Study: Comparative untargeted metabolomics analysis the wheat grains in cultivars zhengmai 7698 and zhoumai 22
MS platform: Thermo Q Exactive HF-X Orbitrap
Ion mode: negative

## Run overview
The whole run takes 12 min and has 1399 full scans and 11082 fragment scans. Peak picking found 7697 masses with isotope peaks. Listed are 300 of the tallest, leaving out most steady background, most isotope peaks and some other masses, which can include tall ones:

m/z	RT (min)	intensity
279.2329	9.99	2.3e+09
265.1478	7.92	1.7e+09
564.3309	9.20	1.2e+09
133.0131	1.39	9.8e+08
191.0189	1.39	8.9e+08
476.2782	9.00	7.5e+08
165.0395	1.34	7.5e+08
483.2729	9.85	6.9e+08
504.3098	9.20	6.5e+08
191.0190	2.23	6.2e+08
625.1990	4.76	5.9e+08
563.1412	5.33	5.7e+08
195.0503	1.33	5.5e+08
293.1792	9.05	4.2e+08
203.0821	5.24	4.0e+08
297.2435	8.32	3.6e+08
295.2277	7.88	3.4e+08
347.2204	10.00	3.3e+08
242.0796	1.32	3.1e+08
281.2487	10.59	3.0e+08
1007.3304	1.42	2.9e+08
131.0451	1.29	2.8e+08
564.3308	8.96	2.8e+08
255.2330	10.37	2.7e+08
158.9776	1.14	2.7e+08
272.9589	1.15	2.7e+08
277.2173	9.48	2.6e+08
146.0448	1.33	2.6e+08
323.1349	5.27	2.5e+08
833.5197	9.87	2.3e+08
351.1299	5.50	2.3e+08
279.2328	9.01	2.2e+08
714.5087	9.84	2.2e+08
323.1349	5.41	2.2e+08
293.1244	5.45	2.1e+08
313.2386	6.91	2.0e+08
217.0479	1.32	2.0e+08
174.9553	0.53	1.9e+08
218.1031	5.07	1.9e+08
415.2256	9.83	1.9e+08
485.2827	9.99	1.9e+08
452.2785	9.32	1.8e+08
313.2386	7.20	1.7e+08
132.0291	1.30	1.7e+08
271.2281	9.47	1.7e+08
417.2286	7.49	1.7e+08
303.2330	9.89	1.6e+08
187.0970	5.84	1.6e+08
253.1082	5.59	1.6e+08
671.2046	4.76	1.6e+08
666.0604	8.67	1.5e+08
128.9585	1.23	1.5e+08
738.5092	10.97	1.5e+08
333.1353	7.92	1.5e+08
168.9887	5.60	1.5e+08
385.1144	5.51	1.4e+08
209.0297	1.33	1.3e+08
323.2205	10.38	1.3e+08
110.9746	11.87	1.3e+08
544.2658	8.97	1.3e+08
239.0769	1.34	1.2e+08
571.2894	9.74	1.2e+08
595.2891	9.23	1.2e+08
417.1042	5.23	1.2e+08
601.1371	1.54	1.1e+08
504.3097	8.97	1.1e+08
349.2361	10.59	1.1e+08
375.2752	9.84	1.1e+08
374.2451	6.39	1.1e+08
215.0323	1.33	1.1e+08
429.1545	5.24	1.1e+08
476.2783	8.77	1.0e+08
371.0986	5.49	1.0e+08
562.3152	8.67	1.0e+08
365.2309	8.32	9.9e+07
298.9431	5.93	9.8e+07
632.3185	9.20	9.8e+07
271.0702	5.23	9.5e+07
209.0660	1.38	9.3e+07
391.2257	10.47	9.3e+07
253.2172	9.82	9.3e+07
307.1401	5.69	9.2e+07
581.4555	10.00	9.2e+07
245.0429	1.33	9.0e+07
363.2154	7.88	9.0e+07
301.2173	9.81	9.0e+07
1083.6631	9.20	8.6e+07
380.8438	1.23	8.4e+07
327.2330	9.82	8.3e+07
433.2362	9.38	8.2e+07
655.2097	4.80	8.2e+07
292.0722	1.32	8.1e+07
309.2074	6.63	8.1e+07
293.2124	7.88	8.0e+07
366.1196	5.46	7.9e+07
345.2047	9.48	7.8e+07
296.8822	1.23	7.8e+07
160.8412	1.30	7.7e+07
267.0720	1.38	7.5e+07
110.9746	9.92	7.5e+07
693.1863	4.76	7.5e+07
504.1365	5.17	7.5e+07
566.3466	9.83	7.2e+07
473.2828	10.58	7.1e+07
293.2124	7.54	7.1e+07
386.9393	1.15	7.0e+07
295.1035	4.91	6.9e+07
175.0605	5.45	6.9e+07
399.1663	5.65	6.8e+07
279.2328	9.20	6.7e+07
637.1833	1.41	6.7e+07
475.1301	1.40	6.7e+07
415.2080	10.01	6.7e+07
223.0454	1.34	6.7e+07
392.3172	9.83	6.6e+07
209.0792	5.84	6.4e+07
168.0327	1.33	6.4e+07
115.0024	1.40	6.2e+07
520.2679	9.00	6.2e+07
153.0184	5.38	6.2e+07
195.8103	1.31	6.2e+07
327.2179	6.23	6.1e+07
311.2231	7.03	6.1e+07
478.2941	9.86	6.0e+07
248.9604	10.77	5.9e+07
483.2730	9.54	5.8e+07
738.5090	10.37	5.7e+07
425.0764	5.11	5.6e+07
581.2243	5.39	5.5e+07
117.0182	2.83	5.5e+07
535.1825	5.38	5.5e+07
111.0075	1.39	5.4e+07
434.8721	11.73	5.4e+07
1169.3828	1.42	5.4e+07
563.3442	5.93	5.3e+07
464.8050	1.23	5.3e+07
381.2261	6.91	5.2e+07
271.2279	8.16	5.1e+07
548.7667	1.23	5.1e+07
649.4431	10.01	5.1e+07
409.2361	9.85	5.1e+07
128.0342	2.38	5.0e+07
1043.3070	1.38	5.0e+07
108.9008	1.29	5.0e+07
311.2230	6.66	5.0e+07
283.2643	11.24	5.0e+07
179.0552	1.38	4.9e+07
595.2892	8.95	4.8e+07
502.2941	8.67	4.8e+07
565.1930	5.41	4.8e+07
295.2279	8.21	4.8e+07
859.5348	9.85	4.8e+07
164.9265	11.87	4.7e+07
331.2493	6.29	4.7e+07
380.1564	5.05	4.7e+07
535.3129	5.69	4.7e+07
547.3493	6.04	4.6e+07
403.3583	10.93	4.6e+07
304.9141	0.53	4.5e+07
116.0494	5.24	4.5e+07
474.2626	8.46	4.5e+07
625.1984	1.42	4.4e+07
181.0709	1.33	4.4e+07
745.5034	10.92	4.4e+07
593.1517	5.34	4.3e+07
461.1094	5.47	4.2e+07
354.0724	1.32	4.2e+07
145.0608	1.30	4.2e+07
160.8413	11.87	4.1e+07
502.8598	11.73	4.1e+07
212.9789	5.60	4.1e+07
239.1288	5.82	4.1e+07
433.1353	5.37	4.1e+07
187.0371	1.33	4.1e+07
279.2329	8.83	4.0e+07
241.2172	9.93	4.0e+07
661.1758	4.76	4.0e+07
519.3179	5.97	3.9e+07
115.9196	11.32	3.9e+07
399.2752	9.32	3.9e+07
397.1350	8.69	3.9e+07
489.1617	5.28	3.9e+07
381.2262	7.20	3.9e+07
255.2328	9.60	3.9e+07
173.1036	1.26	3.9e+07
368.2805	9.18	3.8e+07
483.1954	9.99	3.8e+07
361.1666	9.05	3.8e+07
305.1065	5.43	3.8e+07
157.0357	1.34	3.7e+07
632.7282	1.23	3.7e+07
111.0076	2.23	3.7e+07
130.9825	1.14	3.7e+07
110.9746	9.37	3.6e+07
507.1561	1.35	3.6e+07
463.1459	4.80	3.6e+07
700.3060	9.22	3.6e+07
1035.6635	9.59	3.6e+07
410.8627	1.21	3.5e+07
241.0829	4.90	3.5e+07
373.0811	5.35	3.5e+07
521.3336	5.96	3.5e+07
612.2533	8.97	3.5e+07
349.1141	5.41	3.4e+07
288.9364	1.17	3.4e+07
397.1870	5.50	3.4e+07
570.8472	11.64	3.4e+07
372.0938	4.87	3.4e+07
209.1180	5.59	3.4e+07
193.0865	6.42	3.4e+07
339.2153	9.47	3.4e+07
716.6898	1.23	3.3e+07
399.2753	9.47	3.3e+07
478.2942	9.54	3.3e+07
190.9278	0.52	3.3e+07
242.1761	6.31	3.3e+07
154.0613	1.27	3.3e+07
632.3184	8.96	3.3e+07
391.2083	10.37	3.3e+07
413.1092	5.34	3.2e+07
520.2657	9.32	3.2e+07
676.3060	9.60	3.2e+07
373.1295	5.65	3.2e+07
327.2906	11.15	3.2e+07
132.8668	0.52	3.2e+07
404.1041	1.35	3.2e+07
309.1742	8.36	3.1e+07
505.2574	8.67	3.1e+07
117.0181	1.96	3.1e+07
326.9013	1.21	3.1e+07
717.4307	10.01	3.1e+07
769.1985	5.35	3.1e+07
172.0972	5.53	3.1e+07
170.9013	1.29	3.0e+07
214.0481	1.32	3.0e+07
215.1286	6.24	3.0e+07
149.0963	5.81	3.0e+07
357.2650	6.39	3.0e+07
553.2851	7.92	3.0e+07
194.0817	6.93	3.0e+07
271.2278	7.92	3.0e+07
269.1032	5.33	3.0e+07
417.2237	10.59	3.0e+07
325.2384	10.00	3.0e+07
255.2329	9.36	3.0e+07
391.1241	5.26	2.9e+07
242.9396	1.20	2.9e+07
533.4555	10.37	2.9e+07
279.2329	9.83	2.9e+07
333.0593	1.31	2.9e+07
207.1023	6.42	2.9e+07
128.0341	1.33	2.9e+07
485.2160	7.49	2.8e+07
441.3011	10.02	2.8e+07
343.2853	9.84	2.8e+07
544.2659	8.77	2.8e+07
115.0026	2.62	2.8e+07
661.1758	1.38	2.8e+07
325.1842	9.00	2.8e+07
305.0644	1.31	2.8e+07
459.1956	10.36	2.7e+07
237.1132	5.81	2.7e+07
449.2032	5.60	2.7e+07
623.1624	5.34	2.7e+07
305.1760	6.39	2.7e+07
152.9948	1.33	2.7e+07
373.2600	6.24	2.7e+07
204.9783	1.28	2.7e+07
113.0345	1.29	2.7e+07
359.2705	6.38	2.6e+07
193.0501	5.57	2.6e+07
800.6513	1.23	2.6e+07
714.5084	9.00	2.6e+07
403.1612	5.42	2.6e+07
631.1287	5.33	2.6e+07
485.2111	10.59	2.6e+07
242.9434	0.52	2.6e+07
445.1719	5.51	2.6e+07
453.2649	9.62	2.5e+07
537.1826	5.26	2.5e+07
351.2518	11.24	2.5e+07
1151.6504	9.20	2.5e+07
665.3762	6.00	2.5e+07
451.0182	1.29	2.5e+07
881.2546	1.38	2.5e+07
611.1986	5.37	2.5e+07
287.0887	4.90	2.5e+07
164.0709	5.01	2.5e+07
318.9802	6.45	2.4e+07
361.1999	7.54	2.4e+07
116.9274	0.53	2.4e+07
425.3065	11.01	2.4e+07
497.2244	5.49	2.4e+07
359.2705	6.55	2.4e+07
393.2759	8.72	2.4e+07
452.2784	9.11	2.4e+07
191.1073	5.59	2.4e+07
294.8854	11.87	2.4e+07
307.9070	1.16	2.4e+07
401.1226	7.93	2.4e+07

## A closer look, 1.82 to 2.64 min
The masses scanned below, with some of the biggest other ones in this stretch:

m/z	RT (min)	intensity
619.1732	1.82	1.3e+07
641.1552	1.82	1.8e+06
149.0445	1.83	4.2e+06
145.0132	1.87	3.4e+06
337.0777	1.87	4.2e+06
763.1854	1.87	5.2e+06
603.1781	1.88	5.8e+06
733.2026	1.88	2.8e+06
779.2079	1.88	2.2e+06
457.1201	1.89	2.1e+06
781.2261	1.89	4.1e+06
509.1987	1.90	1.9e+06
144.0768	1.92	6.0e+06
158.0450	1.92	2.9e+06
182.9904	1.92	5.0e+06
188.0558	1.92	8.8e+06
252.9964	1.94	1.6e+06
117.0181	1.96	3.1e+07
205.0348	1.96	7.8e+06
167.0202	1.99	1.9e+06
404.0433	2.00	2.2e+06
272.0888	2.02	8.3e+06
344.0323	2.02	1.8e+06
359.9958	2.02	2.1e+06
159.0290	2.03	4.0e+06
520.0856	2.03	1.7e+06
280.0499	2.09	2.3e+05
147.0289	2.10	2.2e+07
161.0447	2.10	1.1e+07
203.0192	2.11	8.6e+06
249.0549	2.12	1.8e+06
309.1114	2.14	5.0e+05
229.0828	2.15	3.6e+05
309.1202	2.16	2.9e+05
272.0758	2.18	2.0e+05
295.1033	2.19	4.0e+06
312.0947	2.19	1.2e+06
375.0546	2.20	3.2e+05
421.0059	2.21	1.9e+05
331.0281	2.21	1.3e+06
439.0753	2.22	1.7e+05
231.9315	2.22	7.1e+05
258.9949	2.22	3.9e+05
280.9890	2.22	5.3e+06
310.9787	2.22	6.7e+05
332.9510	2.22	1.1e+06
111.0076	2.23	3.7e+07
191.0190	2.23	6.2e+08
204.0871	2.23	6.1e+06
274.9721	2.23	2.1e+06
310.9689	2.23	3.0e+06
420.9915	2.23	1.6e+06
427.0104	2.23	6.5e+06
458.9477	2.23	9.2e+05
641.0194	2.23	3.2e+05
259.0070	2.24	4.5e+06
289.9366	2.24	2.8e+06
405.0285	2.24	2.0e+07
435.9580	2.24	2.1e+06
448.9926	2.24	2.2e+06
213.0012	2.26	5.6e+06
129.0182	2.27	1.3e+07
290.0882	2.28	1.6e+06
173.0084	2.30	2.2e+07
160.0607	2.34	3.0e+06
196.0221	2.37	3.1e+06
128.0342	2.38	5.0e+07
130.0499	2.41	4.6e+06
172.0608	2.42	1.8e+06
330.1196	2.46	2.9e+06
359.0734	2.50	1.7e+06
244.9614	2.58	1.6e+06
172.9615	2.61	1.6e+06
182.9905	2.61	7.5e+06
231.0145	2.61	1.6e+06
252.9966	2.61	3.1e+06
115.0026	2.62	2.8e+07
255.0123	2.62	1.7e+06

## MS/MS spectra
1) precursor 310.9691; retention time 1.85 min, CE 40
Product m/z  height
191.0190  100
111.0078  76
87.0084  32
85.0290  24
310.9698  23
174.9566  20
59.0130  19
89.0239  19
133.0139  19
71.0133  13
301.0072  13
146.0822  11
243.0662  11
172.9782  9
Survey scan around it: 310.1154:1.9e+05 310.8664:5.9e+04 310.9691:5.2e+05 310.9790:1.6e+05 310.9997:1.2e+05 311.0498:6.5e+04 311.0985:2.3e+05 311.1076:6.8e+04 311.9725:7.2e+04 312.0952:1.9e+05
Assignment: Unknown. The spectrum may be mixed.

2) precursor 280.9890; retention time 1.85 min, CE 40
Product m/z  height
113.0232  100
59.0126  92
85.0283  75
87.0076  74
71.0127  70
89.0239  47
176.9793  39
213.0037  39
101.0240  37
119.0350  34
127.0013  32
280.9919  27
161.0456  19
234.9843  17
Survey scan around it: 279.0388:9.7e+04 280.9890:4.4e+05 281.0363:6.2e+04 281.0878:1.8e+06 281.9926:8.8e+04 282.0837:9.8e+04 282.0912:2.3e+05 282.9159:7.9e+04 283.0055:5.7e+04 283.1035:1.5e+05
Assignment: Not annotated. The spectrum may be mixed.

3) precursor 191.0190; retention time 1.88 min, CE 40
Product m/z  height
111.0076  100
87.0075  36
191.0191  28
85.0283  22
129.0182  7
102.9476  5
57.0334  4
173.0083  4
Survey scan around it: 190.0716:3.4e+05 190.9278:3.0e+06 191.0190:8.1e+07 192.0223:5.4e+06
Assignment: Neutral formula C6H8O7 ([M-H]-); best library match Citric acid, SMILES O=C(O)CC(O)(CC(=O)O)C(=O)O.
Peak formulas, by exact mass: 57.0334 = C3H5O-; 85.0283 = C4H5O2-; 87.0075 = C3H3O3-; 111.0076 = C5H3O3- (loss of CH4O4); 129.0182 = C5H5O4- (loss of CH2O3); 173.0083 = C6H5O6- (loss of H2O); 191.0191 = precursor

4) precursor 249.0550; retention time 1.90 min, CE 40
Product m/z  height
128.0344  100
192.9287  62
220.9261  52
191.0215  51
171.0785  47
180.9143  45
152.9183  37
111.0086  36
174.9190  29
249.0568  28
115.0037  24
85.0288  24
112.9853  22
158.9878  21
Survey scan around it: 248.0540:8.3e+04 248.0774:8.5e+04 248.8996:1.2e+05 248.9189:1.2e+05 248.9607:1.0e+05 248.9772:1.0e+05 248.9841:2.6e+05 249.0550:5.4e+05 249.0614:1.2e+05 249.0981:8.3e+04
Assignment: Likely formula C8H14N2O5S ([M-H]-, ion C8H13N2O5S-). The spectrum may be mixed.

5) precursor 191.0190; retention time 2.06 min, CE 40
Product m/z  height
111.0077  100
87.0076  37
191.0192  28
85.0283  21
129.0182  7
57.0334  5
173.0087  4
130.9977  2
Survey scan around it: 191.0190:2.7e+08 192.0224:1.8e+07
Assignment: Putatively Citric acid (C6H8O7, [M-H]-): O=C(O)CC(O)(CC(=O)O)C(=O)O.
Peak formulas, by exact mass: 57.0334 = C3H5O-; 85.0283 = C4H5O2-; 87.0076 = C3H3O3-; 111.0077 = C5H3O3- (loss of CH4O4); 129.0182 = C5H5O4- (loss of CH2O3); 130.9977 = C4H3O5- from *C(O)(CC(=O)O)C(=O)O; 173.0087 = C6H5O6- (loss of H2O); 191.0192 = precursor

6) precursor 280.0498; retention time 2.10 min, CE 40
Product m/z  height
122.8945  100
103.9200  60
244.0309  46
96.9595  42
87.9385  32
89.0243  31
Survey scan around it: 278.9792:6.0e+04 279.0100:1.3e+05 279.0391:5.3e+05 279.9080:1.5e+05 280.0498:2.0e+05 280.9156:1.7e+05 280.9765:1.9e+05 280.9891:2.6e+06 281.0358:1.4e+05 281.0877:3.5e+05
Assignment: Reads as inorganic or metal-containing ion.

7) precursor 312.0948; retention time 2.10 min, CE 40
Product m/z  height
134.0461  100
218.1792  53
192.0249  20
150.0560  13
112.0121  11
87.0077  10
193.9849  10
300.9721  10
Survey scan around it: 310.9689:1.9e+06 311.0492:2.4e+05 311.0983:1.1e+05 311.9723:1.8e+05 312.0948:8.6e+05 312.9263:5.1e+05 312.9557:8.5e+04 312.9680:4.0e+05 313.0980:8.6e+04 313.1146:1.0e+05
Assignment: Ion formula C11H14N5O6-; adduct and structure open.
Peak formulas, by exact mass: 87.0077 = C3H3O3-; 134.0461 = C5H4N5-; 150.0560 = C8H8NO2-; 192.0249 = C4H6N3O6-

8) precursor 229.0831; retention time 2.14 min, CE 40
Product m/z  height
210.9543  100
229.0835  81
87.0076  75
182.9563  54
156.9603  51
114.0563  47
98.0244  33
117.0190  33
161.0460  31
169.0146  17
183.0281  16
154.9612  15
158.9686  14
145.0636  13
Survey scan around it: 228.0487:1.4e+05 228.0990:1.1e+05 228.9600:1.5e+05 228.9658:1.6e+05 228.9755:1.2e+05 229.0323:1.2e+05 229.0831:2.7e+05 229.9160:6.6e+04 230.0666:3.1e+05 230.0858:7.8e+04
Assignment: Unassigned. The spectrum may be mixed.

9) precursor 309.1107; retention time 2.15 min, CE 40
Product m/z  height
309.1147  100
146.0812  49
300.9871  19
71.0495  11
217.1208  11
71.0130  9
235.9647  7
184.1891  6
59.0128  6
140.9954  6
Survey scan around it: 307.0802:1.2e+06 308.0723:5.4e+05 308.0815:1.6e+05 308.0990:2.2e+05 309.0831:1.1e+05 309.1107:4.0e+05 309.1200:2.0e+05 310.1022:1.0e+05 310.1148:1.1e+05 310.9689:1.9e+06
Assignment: Not annotated.

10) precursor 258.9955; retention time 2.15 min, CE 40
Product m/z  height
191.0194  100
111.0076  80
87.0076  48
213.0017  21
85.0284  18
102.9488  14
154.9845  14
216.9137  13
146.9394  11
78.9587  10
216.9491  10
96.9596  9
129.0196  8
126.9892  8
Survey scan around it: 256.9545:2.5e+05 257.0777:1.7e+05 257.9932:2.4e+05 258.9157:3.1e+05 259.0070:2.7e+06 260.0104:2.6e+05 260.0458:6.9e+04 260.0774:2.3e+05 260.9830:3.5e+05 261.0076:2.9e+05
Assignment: No annotation. The spectrum may be mixed.

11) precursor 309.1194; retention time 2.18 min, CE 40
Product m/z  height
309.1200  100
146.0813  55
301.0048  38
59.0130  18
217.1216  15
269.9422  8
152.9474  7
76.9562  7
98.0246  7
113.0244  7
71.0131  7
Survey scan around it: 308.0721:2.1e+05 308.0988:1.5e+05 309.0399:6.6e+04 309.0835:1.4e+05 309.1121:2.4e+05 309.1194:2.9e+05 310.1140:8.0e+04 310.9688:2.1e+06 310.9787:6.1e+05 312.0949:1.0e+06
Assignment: Unknown. The spectrum may be mixed.

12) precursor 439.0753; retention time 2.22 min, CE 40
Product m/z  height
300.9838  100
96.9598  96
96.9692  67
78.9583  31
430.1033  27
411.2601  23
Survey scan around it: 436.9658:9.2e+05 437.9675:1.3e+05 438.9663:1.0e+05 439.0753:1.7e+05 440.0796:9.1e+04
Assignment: Reads as inorganic or metal-containing ion.

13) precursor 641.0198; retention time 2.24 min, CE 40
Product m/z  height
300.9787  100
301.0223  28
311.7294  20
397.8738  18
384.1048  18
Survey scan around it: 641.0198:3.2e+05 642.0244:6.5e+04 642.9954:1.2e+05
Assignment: Reads as inorganic or metal-containing ion.

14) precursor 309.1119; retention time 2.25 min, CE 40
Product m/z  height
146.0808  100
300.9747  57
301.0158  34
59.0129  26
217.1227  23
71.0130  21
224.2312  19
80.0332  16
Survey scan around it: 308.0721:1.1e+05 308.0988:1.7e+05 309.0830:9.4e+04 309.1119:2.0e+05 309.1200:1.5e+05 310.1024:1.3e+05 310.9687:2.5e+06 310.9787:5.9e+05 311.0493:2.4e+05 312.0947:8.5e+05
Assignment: Unknown. The spectrum may be mixed.

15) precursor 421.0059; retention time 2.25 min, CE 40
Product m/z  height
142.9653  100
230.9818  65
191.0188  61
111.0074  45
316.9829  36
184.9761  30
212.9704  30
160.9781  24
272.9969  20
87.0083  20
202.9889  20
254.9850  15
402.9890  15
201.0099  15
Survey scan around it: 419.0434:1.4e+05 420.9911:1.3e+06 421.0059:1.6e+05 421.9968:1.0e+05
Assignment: Unknown. The spectrum may be mixed.

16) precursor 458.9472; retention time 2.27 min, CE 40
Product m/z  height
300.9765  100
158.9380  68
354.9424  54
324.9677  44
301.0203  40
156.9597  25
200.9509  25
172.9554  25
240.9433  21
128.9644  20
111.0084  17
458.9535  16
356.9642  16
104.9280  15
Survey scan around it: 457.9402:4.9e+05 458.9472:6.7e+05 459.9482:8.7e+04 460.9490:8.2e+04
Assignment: Reads as inorganic or metal-containing ion.

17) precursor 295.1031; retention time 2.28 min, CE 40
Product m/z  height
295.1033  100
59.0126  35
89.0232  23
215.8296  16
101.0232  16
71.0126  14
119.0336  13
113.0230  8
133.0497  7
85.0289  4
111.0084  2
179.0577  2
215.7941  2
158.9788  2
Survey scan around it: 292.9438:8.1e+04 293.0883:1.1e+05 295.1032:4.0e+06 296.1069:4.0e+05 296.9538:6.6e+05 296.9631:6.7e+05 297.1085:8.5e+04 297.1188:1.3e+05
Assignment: Likely formula C11H20O9 ([M-H]-, ion C11H19O9-).
Peak formulas, by exact mass: 59.0126 = C2H3O2-; 71.0126 = C3H3O2-; 85.0289 = C4H5O2-; 89.0232 = C3H5O3-; 101.0232 = C4H5O3-; 111.0084 = C5H3O3-; 113.0230 = C5H5O3-; 119.0336 = C4H7O4-; 133.0497 = C5H9O4-; 295.1033 = precursor

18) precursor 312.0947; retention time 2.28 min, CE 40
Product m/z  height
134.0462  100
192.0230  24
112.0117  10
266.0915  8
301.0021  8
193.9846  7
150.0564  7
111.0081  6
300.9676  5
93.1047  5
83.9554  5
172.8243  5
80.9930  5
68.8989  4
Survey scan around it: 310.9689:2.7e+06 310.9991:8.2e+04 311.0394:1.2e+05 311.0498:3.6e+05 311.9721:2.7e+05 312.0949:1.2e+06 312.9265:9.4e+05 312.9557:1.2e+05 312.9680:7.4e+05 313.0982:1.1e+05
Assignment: Ion formula C11H14N5O6-; adduct and structure open. This scan alone may not settle the call.
Peak formulas, by exact mass: 111.0081 = C5H3O3-; 134.0462 = C5H4N5-

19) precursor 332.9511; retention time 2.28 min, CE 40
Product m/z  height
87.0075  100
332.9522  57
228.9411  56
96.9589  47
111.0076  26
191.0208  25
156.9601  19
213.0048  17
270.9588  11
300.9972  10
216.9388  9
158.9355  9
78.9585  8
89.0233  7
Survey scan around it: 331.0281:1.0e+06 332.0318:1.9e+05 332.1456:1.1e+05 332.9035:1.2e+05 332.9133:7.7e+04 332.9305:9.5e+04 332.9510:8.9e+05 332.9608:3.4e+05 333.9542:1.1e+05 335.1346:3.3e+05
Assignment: No annotation.

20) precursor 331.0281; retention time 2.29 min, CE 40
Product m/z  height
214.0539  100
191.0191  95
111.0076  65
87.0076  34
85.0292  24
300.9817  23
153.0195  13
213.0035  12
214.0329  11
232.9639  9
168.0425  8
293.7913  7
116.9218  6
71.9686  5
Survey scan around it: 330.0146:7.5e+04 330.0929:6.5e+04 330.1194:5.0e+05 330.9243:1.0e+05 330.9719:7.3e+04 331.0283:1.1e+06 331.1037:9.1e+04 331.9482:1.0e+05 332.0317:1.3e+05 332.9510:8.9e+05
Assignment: Unassigned.

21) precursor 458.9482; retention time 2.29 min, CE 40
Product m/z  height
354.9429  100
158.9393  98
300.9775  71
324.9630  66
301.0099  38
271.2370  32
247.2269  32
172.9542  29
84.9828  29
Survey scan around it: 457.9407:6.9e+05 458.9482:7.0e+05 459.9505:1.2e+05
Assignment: Reads as inorganic or metal-containing ion.

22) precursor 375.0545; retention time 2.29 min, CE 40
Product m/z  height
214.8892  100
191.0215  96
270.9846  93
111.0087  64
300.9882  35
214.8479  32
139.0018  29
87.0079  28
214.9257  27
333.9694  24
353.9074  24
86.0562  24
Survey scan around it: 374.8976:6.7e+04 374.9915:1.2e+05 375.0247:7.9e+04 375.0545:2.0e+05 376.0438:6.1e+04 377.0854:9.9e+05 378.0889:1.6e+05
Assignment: Unknown. The spectrum may be mixed.

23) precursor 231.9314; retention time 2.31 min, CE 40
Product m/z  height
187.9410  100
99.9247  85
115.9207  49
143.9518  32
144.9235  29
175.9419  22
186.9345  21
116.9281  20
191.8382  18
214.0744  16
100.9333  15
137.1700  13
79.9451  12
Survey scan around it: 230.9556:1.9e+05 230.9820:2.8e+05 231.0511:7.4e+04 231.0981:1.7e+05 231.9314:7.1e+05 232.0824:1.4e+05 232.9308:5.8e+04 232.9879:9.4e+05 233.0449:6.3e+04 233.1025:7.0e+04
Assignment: Reads as inorganic or metal-containing ion.

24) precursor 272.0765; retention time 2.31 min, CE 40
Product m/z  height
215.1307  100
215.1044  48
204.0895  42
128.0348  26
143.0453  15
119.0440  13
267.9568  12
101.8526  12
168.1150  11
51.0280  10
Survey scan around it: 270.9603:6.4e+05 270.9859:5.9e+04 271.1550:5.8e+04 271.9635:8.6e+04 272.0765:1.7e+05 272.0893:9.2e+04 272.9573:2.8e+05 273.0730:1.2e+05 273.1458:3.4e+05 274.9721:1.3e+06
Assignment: Unassigned. The spectrum may be mixed.

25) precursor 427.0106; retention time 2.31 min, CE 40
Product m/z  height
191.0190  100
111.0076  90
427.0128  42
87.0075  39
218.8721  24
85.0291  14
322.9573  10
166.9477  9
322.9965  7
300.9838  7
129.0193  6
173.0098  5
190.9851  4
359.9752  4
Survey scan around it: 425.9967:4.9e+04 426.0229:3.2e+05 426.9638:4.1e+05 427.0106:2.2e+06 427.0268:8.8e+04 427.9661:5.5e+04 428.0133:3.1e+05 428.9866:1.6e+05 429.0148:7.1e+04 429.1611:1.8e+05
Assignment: Unknown.

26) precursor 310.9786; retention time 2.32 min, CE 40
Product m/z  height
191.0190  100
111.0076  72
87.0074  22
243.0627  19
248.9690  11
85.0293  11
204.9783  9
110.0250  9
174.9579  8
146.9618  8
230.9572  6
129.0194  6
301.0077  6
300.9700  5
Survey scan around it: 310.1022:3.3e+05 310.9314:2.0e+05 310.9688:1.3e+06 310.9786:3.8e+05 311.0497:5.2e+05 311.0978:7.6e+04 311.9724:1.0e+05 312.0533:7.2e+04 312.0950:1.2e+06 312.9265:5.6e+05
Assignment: No annotation. The spectrum may be mixed.

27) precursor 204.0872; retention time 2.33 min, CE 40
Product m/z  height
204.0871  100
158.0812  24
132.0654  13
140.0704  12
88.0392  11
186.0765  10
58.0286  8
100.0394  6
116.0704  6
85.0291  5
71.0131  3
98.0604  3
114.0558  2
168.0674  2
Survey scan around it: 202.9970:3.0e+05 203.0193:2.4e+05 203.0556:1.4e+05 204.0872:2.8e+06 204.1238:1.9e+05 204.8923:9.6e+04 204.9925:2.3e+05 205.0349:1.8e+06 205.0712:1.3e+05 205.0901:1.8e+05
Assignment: Best ion formula, uncertain: C8H14NO5-.
Peak formulas, by exact mass: 58.0286 = C2H4NO-; 71.0131 = C3H3O2-; 85.0291 = C4H5O2-; 88.0392 = C3H6NO2-; 98.0604 = C5H8NO-; 100.0394 = C4H6NO2-; 114.0558 = C5H8NO2- (loss of C3H6O3); 116.0704 = C5H10NO2- (loss of C3H4O3); 132.0654 = C5H10NO3- (loss of C3H4O2); 140.0704 = C7H10NO2- (loss of CH2O2 + H2O); 158.0812 = C7H12NO3- (loss of CH2O2); 186.0765 = C8H12NO4- (loss of H2O); 204.0871 = precursor

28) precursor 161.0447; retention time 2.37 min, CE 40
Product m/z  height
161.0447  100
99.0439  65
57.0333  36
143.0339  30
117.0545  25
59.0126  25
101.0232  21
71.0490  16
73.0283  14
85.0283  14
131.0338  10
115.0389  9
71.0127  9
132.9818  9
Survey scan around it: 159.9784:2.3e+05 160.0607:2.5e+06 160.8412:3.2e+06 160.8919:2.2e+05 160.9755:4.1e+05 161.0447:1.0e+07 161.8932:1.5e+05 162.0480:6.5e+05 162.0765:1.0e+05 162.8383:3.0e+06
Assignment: Ion formula C6H9O5-; adduct and structure open. Class: Fatty Acyls.
Peak formulas, by exact mass: 57.0333 = C3H5O-; 59.0126 = C2H3O2-; 71.0127 = C3H3O2- (loss of C3H6O3); 71.0490 = C4H7O- (loss of C2H2O4); 73.0283 = C3H5O2- (loss of C3H4O3); 85.0283 = C4H5O2- (loss of C2H4O3); 99.0439 = C5H7O2- (loss of CH2O3); 101.0232 = C4H5O3- (loss of C2H4O2); 115.0389 = C5H7O3- (loss of CH2O2); 117.0545 = C5H9O3- (loss of CO2); 131.0338 = C5H7O4- (loss of CH2O); 143.0339 = C6H7O4- (loss of H2O); 161.0447 = precursor

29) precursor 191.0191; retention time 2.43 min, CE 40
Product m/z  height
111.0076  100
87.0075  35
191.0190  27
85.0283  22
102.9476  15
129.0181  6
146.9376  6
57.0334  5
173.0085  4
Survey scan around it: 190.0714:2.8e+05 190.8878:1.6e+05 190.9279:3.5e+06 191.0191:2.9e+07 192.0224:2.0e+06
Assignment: Citric acid, C6H8O7, [M-H]-, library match (level 2). SMILES O=C(O)CC(O)(CC(=O)O)C(=O)O.
Peak formulas, by exact mass: 57.0334 = C3H5O-; 85.0283 = C4H5O2-; 87.0075 = C3H3O3-; 111.0076 = C5H3O3- (loss of CH4O4); 129.0181 = C5H5O4- (loss of CH2O3); 173.0085 = C6H5O6- (loss of H2O); 191.0190 = precursor

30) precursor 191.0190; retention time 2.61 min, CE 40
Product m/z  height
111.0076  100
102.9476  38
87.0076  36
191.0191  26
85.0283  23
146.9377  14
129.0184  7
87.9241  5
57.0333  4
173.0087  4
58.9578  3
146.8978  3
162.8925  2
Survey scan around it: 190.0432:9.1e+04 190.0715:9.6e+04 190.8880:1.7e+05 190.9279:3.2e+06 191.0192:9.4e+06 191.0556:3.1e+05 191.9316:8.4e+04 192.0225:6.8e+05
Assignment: Neutral formula C6H8O7 ([M-H]-); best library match Citric acid, SMILES O=C(O)CC(O)(CC(=O)O)C(=O)O.
Peak formulas, by exact mass: 57.0333 = C3H5O-; 85.0283 = C4H5O2-; 87.0076 = C3H3O3-; 111.0076 = C5H3O3- (loss of CH4O4); 129.0184 = C5H5O4- (loss of CH2O3); 173.0087 = C6H5O6- (loss of H2O); 191.0191 = precursor

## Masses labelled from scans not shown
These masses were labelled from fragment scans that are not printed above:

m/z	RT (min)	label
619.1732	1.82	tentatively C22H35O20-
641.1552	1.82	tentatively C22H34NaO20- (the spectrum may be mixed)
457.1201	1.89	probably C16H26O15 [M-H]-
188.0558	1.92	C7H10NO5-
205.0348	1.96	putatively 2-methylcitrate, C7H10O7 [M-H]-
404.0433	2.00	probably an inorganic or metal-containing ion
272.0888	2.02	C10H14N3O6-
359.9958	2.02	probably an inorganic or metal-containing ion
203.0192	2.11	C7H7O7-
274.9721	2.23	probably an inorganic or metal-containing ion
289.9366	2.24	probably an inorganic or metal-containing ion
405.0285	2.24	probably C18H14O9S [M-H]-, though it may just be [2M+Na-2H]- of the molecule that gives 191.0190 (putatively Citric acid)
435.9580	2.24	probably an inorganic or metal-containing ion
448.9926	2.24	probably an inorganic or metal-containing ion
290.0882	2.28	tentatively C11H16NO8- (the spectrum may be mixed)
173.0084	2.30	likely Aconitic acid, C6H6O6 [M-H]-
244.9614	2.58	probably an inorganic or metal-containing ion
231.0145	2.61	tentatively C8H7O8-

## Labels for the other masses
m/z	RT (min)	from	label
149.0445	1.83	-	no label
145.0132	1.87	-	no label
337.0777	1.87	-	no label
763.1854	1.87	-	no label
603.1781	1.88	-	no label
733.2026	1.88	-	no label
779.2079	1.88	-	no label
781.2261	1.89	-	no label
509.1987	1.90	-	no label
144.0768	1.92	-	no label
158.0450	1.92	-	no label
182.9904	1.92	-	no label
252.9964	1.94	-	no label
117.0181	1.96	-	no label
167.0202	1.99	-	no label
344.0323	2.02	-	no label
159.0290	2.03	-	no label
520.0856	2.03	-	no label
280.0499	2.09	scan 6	probably an inorganic or metal-containing ion
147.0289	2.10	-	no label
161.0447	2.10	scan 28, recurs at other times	C6H9O5- (perhaps background, or a peak's tail)
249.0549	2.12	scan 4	probably C8H14N2O5S [M-H]- (the spectrum may be mixed)
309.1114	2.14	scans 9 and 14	no label
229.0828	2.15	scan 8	no label
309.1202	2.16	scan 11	no label
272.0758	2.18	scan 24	no label
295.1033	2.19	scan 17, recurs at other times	probably C11H20O9 [M-H]- (perhaps background, or a peak's tail)
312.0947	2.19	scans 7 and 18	C11H14N5O6-
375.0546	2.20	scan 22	no label
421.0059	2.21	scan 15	no label
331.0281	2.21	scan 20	no label
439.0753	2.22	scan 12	probably an inorganic or metal-containing ion
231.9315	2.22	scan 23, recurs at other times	probably an inorganic or metal-containing ion (perhaps background, or a peak's tail)
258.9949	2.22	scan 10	no label
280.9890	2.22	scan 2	no label
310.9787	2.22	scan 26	no label
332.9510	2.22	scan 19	no label
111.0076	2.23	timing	probably an in-source fragment of the molecule that gives 191.0190 (putatively Citric acid)
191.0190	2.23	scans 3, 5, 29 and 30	putatively Citric acid, C6H8O7 [M-H]-
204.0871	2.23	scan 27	tentatively C8H14NO5-
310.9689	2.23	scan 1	no label
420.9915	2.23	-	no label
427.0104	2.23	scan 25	no label
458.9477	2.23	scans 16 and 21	probably an inorganic or metal-containing ion
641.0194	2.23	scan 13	probably an inorganic or metal-containing ion
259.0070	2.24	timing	probably [M-H+HCOONa]- of the molecule that gives 191.0190 (putatively Citric acid)
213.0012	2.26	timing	probably [M+Na-2H]- of the molecule that gives 191.0190 (putatively Citric acid)
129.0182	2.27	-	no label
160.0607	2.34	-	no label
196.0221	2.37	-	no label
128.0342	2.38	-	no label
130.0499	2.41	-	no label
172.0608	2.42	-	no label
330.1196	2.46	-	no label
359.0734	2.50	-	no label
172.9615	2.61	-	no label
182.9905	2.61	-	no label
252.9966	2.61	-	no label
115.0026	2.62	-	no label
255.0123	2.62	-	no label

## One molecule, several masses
- At 2.23 min, 4 masses probably come from one molecule, putatively Citric acid (C6H8O7): 191.0190 [M-H]-, 213.0012 [M+Na-2H]-, 259.0070 [M-H+HCOONa]- and 111.0076 fragment.